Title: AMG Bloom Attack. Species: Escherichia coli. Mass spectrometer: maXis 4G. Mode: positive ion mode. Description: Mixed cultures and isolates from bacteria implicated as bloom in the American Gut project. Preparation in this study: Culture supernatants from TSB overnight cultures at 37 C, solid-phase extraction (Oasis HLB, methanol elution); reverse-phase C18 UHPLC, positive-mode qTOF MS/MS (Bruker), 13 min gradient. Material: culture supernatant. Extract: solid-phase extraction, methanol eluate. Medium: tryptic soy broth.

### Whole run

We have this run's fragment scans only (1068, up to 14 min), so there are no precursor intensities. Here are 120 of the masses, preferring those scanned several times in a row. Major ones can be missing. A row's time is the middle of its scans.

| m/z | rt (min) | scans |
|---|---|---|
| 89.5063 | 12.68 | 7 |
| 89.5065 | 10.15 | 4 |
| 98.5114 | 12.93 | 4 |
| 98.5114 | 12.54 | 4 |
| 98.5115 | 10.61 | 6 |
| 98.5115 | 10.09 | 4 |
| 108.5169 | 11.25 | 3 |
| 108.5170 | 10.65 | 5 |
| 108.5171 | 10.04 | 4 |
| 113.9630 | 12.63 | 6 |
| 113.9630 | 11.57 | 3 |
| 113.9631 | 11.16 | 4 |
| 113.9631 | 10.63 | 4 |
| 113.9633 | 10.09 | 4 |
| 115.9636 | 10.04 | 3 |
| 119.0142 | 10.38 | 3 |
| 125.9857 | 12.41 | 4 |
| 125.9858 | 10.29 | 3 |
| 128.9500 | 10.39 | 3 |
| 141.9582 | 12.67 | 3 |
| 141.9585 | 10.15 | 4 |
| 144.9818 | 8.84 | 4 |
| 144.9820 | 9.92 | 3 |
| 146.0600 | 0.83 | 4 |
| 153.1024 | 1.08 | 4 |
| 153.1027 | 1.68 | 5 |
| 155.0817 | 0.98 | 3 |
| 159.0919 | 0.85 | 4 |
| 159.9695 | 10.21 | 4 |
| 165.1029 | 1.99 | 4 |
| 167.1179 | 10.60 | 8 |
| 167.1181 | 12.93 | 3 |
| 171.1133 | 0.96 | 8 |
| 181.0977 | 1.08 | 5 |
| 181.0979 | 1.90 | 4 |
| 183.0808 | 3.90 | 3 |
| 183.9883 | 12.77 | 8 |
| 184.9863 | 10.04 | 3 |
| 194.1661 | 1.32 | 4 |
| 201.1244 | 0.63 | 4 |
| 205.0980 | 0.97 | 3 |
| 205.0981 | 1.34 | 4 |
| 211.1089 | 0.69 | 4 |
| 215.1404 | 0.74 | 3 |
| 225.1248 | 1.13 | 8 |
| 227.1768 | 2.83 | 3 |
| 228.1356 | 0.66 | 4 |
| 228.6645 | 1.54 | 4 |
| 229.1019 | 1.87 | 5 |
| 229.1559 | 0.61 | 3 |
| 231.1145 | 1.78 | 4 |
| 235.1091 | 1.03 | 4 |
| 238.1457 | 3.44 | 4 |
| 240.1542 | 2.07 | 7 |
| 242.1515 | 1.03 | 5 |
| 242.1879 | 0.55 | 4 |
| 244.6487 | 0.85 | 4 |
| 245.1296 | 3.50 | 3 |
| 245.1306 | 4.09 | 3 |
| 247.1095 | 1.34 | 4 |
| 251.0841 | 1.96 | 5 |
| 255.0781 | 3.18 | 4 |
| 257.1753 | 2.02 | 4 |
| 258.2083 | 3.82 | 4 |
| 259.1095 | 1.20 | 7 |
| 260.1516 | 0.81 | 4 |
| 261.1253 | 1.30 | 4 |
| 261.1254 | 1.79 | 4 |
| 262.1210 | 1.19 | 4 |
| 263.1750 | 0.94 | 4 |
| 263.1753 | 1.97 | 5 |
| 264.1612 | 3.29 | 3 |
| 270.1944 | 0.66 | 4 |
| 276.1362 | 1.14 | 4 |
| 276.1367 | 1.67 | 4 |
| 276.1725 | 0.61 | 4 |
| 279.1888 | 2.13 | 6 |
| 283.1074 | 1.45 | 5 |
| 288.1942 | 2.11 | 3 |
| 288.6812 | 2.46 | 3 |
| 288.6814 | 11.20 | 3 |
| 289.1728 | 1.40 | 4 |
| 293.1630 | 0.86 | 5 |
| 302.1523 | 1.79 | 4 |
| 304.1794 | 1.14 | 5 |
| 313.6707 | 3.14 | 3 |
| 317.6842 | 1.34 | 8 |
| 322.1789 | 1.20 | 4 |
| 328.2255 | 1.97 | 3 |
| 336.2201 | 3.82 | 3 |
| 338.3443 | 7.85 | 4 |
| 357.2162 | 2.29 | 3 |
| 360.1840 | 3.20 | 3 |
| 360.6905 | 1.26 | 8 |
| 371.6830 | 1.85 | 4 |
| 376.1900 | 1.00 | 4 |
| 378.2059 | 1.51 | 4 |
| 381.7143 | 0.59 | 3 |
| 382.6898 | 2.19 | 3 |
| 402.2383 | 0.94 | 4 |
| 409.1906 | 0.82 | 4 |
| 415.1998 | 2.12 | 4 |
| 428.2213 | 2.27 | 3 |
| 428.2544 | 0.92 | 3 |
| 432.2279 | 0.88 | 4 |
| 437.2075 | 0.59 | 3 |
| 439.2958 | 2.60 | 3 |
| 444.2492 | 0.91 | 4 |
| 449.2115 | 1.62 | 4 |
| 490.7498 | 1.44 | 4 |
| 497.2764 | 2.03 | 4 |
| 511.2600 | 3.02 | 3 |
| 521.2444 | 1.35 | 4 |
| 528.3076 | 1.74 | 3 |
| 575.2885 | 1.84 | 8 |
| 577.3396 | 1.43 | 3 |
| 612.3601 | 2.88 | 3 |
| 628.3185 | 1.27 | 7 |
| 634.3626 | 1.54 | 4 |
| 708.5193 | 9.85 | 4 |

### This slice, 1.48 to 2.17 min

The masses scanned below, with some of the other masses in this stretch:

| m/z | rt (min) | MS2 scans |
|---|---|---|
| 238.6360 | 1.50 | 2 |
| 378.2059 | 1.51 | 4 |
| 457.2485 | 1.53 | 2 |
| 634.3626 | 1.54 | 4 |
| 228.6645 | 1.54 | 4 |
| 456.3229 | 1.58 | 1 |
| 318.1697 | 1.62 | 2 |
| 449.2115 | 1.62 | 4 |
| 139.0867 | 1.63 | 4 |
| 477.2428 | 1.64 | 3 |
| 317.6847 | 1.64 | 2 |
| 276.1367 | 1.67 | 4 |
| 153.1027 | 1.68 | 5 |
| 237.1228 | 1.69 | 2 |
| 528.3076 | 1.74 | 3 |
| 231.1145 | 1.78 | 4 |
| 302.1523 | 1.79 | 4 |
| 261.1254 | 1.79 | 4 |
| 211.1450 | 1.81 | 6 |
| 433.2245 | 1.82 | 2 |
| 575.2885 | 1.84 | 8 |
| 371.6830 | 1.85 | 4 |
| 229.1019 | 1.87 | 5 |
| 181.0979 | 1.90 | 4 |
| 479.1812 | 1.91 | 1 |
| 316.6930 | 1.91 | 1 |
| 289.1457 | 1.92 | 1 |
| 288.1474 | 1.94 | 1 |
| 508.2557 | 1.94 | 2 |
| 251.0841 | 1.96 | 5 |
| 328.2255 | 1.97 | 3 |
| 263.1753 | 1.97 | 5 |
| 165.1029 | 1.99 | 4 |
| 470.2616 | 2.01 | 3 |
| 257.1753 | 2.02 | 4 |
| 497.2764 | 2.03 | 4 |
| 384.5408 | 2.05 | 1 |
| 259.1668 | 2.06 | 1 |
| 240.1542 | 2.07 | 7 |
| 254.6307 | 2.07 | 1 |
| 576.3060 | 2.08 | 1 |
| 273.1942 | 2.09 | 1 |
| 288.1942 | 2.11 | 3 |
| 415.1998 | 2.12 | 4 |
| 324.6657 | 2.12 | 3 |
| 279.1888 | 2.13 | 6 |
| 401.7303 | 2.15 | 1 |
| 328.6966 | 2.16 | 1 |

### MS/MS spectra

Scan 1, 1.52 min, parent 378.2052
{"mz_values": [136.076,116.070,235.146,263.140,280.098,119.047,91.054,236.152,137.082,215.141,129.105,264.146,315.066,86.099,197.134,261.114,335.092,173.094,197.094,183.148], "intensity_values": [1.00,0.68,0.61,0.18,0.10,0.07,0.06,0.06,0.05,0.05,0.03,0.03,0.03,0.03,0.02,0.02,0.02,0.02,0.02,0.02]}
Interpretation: C19H28N3O5+; most likely C19H27N3O5 as [M+H]+. No structure assigned. Class: Carboxylic acids and derivatives.
Ranked candidates for C19H27N3O5 [M+H]+:
- 0.27 Val-Tyr-Pro, CC(C)C(N)C(=O)NC(Cc1ccc(O)cc1)C(=O)N1CCCC1C(=O)O
- 0.20 Tyr-Val-Pro, CC(C)C(NC(=O)C(N)Cc1ccc(O)cc1)C(=O)N1CCCC1C(=O)O
- 0.53 not listed
Assigned peaks:
- 263.140 C14H19N2O3+ (C5H9NO2 lost)
- 235.146 C18H19+
- 136.076 C8H10NO+
- 116.070 C5H10NO2+
- 91.054 C7H7+

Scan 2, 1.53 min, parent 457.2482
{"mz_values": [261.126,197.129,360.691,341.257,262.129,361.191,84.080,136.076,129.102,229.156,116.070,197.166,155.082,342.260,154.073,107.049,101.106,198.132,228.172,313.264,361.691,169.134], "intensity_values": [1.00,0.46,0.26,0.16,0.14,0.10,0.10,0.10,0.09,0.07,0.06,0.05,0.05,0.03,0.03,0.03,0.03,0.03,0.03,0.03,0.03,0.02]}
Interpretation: [M+H]+ of C24H32N4O5; a weak lead is Mabetailiamide, CC(C)C1NC(=O)C2CCCN2C(=O)C(Cc2ccc(O)cc2)NC(=O)C2CCCN2C1=O or something close to it. Class: Carboxylic acids and derivatives.
Assigned peaks:
- 361.191 C23H25N2O2+
- 341.257 C22H33N2O+ (C2N2O4 lost)
- 197.166 C11H21N2O+
- 197.129 C10H17N2O2+
- 155.082 C7H11N2O2+
- 136.076 C8H10NO+
- 129.102 C6H13N2O+
- 116.070 C5H10NO2+
- 84.080 C5H10N+

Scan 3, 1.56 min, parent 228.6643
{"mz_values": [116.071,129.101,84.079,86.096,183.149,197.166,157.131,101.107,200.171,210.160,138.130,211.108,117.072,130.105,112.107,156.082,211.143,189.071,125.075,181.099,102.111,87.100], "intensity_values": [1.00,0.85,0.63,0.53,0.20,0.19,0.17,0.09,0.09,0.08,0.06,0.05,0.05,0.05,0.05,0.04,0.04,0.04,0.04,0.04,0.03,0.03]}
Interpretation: No formula scored well. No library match.

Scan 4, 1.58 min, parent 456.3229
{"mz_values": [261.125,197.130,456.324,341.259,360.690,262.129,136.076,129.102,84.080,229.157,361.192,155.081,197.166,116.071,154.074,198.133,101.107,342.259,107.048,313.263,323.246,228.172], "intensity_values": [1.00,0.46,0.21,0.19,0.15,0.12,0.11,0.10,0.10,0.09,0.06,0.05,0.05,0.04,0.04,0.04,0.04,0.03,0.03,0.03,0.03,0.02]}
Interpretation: C22H42N5O5+; most likely C22H41N5O5 as [M+H]+. No structure assigned.

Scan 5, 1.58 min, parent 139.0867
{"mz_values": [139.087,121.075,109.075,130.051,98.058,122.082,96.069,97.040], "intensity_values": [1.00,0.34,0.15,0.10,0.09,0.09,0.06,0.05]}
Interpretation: C7H11N2O+; most likely C7H10N2O as [M+H]+. No structure assigned.
Assigned peaks:
- 139.087 C7H11N2O+ (precursor)
- 121.075 C7H9N2+ (H2O lost)
- 109.075 C6H9N2+ (CH2O lost)
- 97.040 C4H5N2O+ (C3H6 lost)

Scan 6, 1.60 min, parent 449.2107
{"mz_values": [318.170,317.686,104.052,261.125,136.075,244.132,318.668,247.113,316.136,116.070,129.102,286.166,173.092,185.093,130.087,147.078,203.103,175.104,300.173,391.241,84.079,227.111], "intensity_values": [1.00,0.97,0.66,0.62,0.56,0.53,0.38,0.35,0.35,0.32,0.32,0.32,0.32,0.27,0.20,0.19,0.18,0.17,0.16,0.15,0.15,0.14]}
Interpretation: Tentative composition C18H33N4O7S+. This scan alone may not settle the call.
Ranked candidates for C18H32N4O7S [M+H]+:
- 0.24 CSCCC(NC(=O)C(NC(=O)C(N)C(C)O)C(C)O)C(=O)N1CCCC1C(=O)O
- 0.76 not listed
Assigned peaks:
- 318.170 C15H28NO4S+ (C3H5N3O3 lost)
- 316.136 C14H22NO7+ (C4H11N3S lost)
- 286.166 C14H24NO5+ (C4H9N3O2S lost)
- 261.125 C11H21N2O3S+ (C7H12N2O4 lost)
- 244.132 C15H18NO2+
- 203.103 C8H15N2O4+
- 185.093 C8H13N2O3+
- 173.092 C7H13N2O3+
- 147.078 C5H11N2O3+
- 136.075 C8H10NO+
- 130.087 C6H12NO2+
- 129.102 C6H13N2O+
- 116.070 C5H10NO2+
- 104.052 C4H10NS+
- 84.079 C5H10N+

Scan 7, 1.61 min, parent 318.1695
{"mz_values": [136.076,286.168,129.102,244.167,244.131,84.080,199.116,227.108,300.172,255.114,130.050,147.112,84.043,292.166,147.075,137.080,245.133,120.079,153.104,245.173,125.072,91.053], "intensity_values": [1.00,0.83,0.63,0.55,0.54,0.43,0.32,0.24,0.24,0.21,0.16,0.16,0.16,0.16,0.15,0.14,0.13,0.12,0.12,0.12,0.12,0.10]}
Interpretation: Mass differences fit C2H2O3 to 244.167. By mass alone: 84.080 C5H10N+. No formula scored well. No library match.

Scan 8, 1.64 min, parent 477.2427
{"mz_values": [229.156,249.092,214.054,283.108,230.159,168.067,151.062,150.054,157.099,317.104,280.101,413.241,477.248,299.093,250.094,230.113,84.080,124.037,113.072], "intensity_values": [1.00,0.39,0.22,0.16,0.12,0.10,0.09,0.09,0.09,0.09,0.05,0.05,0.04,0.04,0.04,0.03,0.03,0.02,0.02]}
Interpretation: C20H37N4O7S+; most likely C20H36N4O7S as [M+H]+. No structure assigned.
Assigned peaks:
- 317.104 C14H21O6S+ (C6H16N4O lost)
- 214.054 C9H12NO3S+
- 168.067 C8H10NO3+
- 150.054 C8H8NO2+

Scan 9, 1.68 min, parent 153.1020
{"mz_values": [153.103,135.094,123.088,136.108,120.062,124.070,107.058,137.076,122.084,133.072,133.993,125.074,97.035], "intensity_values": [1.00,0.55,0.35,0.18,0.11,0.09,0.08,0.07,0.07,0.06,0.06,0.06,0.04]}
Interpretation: The ion is C8H13N2O+. This scan alone may not settle the call.

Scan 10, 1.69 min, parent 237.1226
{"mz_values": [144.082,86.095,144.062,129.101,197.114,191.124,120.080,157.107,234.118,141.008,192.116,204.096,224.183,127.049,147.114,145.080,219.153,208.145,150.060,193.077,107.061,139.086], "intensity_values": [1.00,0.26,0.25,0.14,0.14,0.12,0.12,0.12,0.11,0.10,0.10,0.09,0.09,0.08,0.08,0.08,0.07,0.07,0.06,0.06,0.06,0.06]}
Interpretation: Tentative composition C12H17N2O3+. This scan alone may not settle the call.
Assigned peaks:
- 144.082 C10H10N+ (C2H7NO3 lost)
- 139.086 C7H11N2O+ (C5H6O2 lost)
- 129.101 C6H13N2O+ (C6H4O2 lost)
- 127.049 C5H7N2O2+ (C7H10O lost)
- 120.080 C8H10N+ (C4H7NO3 lost)
- 107.061 C6H7N2+ (C6H10O3 lost)
- 86.095 C5H12N+ (C7H5NO3 lost)

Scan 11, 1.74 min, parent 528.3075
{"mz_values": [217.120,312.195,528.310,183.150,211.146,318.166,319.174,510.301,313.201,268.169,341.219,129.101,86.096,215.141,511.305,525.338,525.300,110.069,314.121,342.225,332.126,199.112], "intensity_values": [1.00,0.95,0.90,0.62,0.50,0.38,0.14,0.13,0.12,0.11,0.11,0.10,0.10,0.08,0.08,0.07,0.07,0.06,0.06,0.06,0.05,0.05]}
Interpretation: By mass alone: 86.096 C5H12N+. Formula candidates: C29H42N3O6+ 0.23. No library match.

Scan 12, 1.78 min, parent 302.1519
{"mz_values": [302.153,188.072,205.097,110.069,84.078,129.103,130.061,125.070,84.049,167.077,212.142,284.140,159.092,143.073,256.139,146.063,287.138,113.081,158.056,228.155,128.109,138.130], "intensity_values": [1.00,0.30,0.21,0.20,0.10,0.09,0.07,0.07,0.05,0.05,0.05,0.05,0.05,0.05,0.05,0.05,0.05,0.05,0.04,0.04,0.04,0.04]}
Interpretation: Tentative composition C16H20N3O3+.
Ranked candidates for C16H19N3O3 [M+H]+:
- 0.38 prolyltryptophan, O=C(O)C(Cc1c[nH]c2ccccc12)NC(=O)C1CCCN1
- 0.62 not listed
Assigned peaks:
- 302.153 C16H20N3O3+ (precursor)
- 284.140 C16H18N3O2+ (H2O lost)
- 212.142 C15H18N+ (CH2N2O3 lost)
- 205.097 C11H13N2O2+ (C5H7NO lost)
- 188.072 C11H10NO2+ (C5H10N2O lost)
- 159.092 C10H11N2+ (C6H9NO3 lost)
- 158.056 C5H8N3O3+ (C11H12 lost)
- 130.061 C4H8N3O2+ (C12H12O lost)
- 129.103 C6H13N2O+ (C10H7NO2 lost)
- 125.070 C6H9N2O+ (C10H11NO2 lost)

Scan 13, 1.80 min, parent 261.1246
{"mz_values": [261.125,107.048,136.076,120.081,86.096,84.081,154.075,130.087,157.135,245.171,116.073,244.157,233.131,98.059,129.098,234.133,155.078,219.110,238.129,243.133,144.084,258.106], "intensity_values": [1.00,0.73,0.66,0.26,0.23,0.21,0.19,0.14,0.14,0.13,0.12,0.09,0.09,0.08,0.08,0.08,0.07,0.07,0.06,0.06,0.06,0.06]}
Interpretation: [M+H]+ of C14H16N2O3; a weak lead is cyclo(tyrosyl-prolyl), O=C1NC(Cc2ccc(O)cc2)C(=O)N2CCCC12 or something close to it.
Assigned peaks:
- 261.125 C14H17N2O3+ (precursor)
- 219.110 C12H15N2O2+ (C2H2O lost)
- 136.076 C8H10NO+ (C6H7NO2 lost)
- 130.087 C6H12NO2+ (C8H5NO lost)
- 120.081 C8H10N+ (C6H7NO3 lost)
- 107.048 C7H7O+ (C7H10N2O2 lost)
- 98.059 C5H8NO+ (C9H9NO2 lost)
- 86.096 C5H12N+ (C9H5NO3 lost)
- 84.081 C5H10N+ (C9H7NO3 lost)

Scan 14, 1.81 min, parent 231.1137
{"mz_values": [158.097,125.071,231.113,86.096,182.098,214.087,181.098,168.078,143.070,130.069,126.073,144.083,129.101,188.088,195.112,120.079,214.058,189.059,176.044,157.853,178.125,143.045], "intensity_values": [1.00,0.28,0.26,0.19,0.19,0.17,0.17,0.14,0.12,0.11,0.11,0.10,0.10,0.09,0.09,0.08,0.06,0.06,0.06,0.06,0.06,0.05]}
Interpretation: C13H15N2O2+; most likely C13H14N2O2 as [M+H]+. No structure assigned.
Ranked candidates for C13H14N2O2 [M+H]+:
- 0.31 Tetrahydroharman-3-carboxylic acid, CC1NC(C(=O)O)Cc2c1[nH]c1ccccc21
- 0.13 N-[2-(2-methyl-1H-indol-3-yl)ethyl]-2-oxoacetamide, Cc1[nH]c2ccccc2c1CCNC(=O)C=O
- 0.56 not listed
Assigned peaks:
- 231.113 C13H15N2O2+ (precursor)
- 214.087 C13H12NO2+ (NH3 lost)
- 181.098 C9H13N2O2+ (C4H2 lost)
- 158.097 C11H12N+ (C2H3NO2 lost)
- 125.071 C6H9N2O+ (C7H6O lost)
- 120.079 C8H10N+ (C5H5NO2 lost)

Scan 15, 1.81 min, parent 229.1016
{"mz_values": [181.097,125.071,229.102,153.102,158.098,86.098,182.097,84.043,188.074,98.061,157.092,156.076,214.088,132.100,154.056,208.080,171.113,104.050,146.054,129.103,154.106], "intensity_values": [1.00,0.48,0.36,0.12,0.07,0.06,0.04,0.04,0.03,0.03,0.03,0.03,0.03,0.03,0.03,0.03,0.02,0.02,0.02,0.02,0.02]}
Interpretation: [M+H]+ of C10H16N2O2S; a weak lead is cyclo(methionylpropyl), CSCCC1NC(=O)C2CCCN2C1=O or something close to it.
Assigned peaks:
- 229.102 C10H17N2O2S+ (precursor)
- 181.097 C9H13N2O2+ (CH4S lost)
- 158.098 C8H16NS+ (C2HNO2 lost)
- 153.102 C8H13N2O+ (C2H4OS lost)
- 125.071 C6H9N2O+ (C4H8OS lost)
- 86.098 C5H12N+ (C5H5NO2S lost)

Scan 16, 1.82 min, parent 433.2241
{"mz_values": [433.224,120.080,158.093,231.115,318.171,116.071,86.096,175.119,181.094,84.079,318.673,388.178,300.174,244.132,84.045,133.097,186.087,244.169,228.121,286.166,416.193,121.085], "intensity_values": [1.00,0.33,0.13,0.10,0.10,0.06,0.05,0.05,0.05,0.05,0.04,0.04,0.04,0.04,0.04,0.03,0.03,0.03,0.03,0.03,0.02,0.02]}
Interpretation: By mass alone: 116.071 C5H10NO2+, 86.096 C5H12N+, 84.079 C5H10N+, 84.045 C4H6NO+. Formula candidates: C25H29N4O3+ 0.09. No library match.

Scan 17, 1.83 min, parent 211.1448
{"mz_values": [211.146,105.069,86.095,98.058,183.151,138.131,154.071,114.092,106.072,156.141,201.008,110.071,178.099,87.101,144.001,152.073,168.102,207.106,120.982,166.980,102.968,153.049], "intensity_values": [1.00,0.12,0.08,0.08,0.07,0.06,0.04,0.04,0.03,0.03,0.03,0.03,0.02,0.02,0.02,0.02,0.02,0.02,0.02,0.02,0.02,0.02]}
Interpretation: [M+H]+ of C11H18N2O2; a weak lead is Cyclo(proline-leucine), CC(C)CC1NC(=O)C2CCCN2C1=O or something close to it.

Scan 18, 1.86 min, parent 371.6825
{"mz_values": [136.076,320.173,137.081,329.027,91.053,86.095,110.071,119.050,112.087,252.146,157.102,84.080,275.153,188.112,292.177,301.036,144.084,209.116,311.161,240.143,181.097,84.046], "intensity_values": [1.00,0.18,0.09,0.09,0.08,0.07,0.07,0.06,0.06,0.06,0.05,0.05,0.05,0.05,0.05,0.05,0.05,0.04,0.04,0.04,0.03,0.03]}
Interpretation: By mass alone: 86.095 C5H12N+, 84.080 C5H10N+. No formula scored well. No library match.

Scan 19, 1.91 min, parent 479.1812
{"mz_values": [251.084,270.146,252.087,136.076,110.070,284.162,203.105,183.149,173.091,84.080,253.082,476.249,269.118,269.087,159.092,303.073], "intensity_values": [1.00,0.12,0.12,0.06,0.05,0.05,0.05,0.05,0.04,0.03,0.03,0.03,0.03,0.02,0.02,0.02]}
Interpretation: Comes out with scan 15, and the two masses fit one molecule, C10H16N2O2S, as [M+H]+ there and [2M+Na]+ here. That would make the ion C20H32N4NaO4S2+.
Assigned peaks:
- 183.149 C10H19N2O+
- 173.091 C7H13N2O3+
- 136.076 C8H10NO+

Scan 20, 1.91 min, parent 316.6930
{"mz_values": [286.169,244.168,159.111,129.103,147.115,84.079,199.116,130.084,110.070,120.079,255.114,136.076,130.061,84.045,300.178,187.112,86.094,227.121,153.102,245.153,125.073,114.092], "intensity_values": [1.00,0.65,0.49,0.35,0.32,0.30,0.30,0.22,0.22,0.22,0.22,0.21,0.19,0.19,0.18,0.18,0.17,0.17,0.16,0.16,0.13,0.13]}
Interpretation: By mass alone: 114.092 C6H12NO+, 84.045 C4H6NO+. No formula scored well. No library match.

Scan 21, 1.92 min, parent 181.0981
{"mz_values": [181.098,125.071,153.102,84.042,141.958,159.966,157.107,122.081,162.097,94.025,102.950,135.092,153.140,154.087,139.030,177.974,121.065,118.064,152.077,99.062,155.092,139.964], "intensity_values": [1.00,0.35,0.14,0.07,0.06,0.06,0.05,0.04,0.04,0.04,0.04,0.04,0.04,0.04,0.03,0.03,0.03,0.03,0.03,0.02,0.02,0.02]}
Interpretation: The ion is C9H13N2O2+. This scan alone may not settle the call.
Assigned peaks:
- 181.098 C9H13N2O2+ (precursor)
- 154.087 C8H12NO2+ (HCN lost)
- 153.102 C8H13N2O+ (CO lost)
- 135.092 C8H11N2+ (CH2O2 lost)
- 125.071 C6H9N2O+ (C3H4O lost)
- 121.065 C8H9O+ (CH4N2O lost)
- 118.064 C8H8N+ (CH5NO2 lost)

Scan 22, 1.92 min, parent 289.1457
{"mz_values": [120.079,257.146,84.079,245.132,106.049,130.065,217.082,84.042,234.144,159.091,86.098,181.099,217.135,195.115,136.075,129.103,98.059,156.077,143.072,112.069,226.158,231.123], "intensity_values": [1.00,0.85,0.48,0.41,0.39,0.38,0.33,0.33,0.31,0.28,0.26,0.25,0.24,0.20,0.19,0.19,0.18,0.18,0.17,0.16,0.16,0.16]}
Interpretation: By mass alone: 106.049 C3H8NO3+, 86.098 C5H12N+, 84.079 C5H10N+. No formula scored well. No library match.

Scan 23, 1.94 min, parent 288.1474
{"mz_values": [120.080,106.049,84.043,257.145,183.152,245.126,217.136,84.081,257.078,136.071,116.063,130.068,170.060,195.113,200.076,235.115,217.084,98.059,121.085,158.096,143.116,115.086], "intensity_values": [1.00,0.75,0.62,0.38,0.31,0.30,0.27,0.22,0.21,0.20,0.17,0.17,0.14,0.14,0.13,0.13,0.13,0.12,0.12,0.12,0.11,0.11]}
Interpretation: [M+Na]+ of C17H19N3; best candidate, uncertain: antazoline, c1ccc(CN(CC2=NCCN2)c2ccccc2)cc1. Much of the strong signal is not assigned to this ion.

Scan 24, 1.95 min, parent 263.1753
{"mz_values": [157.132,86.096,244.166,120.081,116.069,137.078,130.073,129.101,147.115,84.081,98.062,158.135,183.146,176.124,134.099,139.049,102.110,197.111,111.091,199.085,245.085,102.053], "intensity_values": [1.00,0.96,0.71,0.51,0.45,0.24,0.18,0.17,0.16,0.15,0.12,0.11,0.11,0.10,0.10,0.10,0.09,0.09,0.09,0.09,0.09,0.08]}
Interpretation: C15H23N2O2+; most likely C15H22N2O2 as [M+H]+. No structure assigned. This scan alone may not settle the call.
Assigned peaks:
- 157.132 C8H17N2O+ (C7H6O lost)
- 139.049 C6H7N2O2+ (C9H16 lost)
- 129.101 C6H13N2O+ (C9H10O lost)
- 120.081 C8H10N+ (C7H13NO2 lost)
- 116.069 C5H10NO2+ (C10H13N lost)
- 111.091 C6H11N2+ (C9H12O2 lost)
- 86.096 C5H12N+ (C10H11NO2 lost)
- 84.081 C5H10N+ (C10H13NO2 lost)

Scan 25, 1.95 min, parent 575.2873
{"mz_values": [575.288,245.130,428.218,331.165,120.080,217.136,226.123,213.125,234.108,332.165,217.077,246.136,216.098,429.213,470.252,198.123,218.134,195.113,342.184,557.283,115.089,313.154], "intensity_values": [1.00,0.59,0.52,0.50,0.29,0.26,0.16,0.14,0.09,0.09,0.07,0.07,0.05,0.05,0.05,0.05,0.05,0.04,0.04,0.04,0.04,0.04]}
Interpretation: [M+H]+ of C27H38N6O8; probably NC(=O)CCC(NC(=O)C1CCCN1C(=O)C1CCCN1C(=O)C(N)Cc1ccccc1)C(=O)NC(CO)C(=O)O or a near isomer. Class: Polypeptides.
Assigned peaks:
- 575.288 C27H39N6O8+ (precursor)
- 428.218 C23H30N3O5+ (C4H9N3O3 lost)
- 332.165 C22H22NO2+
- 331.165 C18H23N2O4+
- 313.154 C18H21N2O3+
- 234.108 C8H16N3O5+
- 226.123 C15H16NO+
- 216.098 C8H14N3O4+
- 198.123 C9H16N3O2+
- 195.113 C10H15N2O2+
- 120.080 C8H10N+

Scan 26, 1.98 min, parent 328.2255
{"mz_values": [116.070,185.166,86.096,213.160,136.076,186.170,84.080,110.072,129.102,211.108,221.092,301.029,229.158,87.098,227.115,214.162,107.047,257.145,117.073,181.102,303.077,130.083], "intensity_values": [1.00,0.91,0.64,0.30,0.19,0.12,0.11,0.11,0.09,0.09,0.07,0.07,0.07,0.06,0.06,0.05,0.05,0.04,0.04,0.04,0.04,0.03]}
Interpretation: C16H30N3O4+; most likely C16H29N3O4 as [M+H]+. No structure assigned.
Ranked candidates for C16H29N3O4 [M+H]+:
- 0.29 Val-Leu-Pro, CC(C)CC(NC(=O)C(N)C(C)C)C(=O)N1CCCC1C(=O)O
- 0.14 Val-Ile-Pro, CCC(C)C(NC(=O)C(N)C(C)C)C(=O)N1CCCC1C(=O)O
- 0.06 Ile-Val-Pro, CCC(C)C(N)C(=O)NC(C(=O)N1CCCC1C(=O)O)C(C)C
- 0.05 Leu-Val-Pro, CC(C)CC(N)C(=O)NC(C(=O)N1CCCC1C(=O)O)C(C)C
- 0.46 not listed
Assigned peaks:
- 213.160 C11H21N2O2+ (C5H9NO2 lost)
- 211.108 C10H15N2O3+ (C6H15NO lost)
- 185.166 C10H21N2O+ (C6H9NO3 lost)
- 136.076 C8H10NO+ (C8H20N2O3 lost)
- 129.102 C6H13N2O+ (C10H17NO3 lost)
- 116.070 C5H10NO2+
- 110.072 C5H8N3+
- 86.096 C5H12N+
- 84.080 C5H10N+

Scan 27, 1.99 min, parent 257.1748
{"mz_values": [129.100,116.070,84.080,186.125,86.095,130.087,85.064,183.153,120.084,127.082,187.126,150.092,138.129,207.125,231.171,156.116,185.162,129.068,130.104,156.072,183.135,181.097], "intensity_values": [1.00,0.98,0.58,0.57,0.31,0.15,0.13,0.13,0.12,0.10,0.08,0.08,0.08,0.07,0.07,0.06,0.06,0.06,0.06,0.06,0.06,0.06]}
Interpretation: By mass alone: 86.095 C5H12N+, 84.080 C5H10N+. No formula scored well. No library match.

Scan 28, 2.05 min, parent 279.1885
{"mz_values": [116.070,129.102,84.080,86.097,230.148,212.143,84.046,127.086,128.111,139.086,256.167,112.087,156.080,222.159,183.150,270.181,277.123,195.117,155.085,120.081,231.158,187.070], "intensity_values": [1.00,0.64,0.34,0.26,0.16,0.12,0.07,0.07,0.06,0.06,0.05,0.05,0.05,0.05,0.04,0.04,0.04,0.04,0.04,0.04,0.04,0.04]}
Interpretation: By mass alone: 116.070 C5H10NO2+, 86.097 C5H12N+, 84.080 C5H10N+. No formula scored well. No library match.

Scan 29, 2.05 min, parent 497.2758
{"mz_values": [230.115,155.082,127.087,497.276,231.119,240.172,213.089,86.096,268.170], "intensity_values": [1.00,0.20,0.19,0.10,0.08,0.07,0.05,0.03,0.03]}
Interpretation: [M+H]+ of C22H36N6O7; a weak lead is CCC(C)C(NC(=O)C1CCCN1C(=O)CN)C(=O)N1CCCC1C(=O)NC(CC(N)=O)C(=O)O or something close to it. Class: Polypeptides.
Assigned peaks:
- 497.276 C22H37N6O7+ (precursor)
- 155.082 C7H11N2O2+
- 127.087 C6H11N2O+

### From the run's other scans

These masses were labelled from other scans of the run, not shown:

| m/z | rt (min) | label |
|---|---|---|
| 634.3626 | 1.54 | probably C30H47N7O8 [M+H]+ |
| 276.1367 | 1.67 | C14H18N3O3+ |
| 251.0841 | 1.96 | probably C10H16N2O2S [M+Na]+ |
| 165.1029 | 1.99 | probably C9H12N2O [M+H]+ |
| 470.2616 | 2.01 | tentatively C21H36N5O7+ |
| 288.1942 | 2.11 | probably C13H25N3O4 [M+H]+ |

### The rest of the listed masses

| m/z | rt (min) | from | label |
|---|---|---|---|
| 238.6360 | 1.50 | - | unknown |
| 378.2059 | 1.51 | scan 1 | probably C19H27N3O5 [M+H]+ |
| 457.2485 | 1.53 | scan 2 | tentatively Mabetailiamide or an isomer, C24H32N4O5 [M+H]+ |
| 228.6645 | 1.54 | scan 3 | unknown |
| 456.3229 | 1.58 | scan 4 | probably C22H41N5O5 [M+H]+ |
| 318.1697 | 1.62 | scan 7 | unknown |
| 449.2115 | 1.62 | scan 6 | tentatively C18H33N4O7S+ |
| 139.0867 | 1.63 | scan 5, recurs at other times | probably C7H10N2O [M+H]+ (perhaps background, or a peak's tail) |
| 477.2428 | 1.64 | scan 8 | probably C20H36N4O7S [M+H]+ |
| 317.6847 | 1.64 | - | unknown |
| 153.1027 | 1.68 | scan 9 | probably C8H13N2O+ |
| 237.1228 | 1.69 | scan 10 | tentatively C12H17N2O3+ |
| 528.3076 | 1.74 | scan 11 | unknown |
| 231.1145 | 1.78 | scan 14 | probably C13H14N2O2 [M+H]+ |
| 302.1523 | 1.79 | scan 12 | tentatively C16H20N3O3+ |
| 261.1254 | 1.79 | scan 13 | tentatively cyclo(tyrosyl-prolyl) or an isomer, C14H16N2O3 [M+H]+ |
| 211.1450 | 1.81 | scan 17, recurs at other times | tentatively Cyclo(proline-leucine) or an isomer, C11H18N2O2 [M+H]+ (perhaps background, or a peak's tail) |
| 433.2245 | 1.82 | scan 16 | unknown |
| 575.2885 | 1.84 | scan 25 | likely NC(=O)CCC(NC(=O)C1CCCN1C(=O)C1CCCN1C(=O)C(N)Cc1ccccc1)C(=O)NC(CO)C(=O)O or an isomer, C27H38N6O8 [M+H]+ |
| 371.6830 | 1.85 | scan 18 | unknown |
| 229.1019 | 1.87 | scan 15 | tentatively cyclo(methionylpropyl) or an isomer, C10H16N2O2S [M+H]+ |
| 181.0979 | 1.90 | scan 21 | probably C9H13N2O2+ |
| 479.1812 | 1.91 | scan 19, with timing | probably [2M+Na]+ of the molecule that gives 229.1019 (tentatively cyclo(methionylpropyl) or an isomer) |
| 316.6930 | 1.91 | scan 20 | unknown |
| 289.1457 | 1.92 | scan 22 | unknown |
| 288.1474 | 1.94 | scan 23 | tentatively antazoline, C17H19N3 [M+Na]+ (the spectrum may be mixed) |
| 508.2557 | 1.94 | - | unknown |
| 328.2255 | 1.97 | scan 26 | probably C16H29N3O4 [M+H]+ |
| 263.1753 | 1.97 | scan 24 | probably C15H22N2O2 [M+H]+ |
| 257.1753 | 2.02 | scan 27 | unknown |
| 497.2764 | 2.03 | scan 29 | tentatively CCC(C)C(NC(=O)C1CCCN1C(=O)CN)C(=O)N1CCCC1C(=O)NC(CC(N)=O)C(=O)O or an isomer, C22H36N6O7 [M+H]+ |
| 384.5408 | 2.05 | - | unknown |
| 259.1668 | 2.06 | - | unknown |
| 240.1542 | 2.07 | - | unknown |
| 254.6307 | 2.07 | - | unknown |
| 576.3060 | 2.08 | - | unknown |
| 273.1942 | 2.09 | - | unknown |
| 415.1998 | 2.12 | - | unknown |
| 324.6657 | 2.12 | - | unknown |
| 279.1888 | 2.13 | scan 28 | unknown |
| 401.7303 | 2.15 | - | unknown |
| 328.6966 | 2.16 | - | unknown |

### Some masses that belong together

- At 1.87 min, 2 masses probably come from one molecule, tentatively cyclo(methionylpropyl) or an isomer (C10H16N2O2S): 229.1019 [M+H]+ and 479.1812 [2M+Na]+.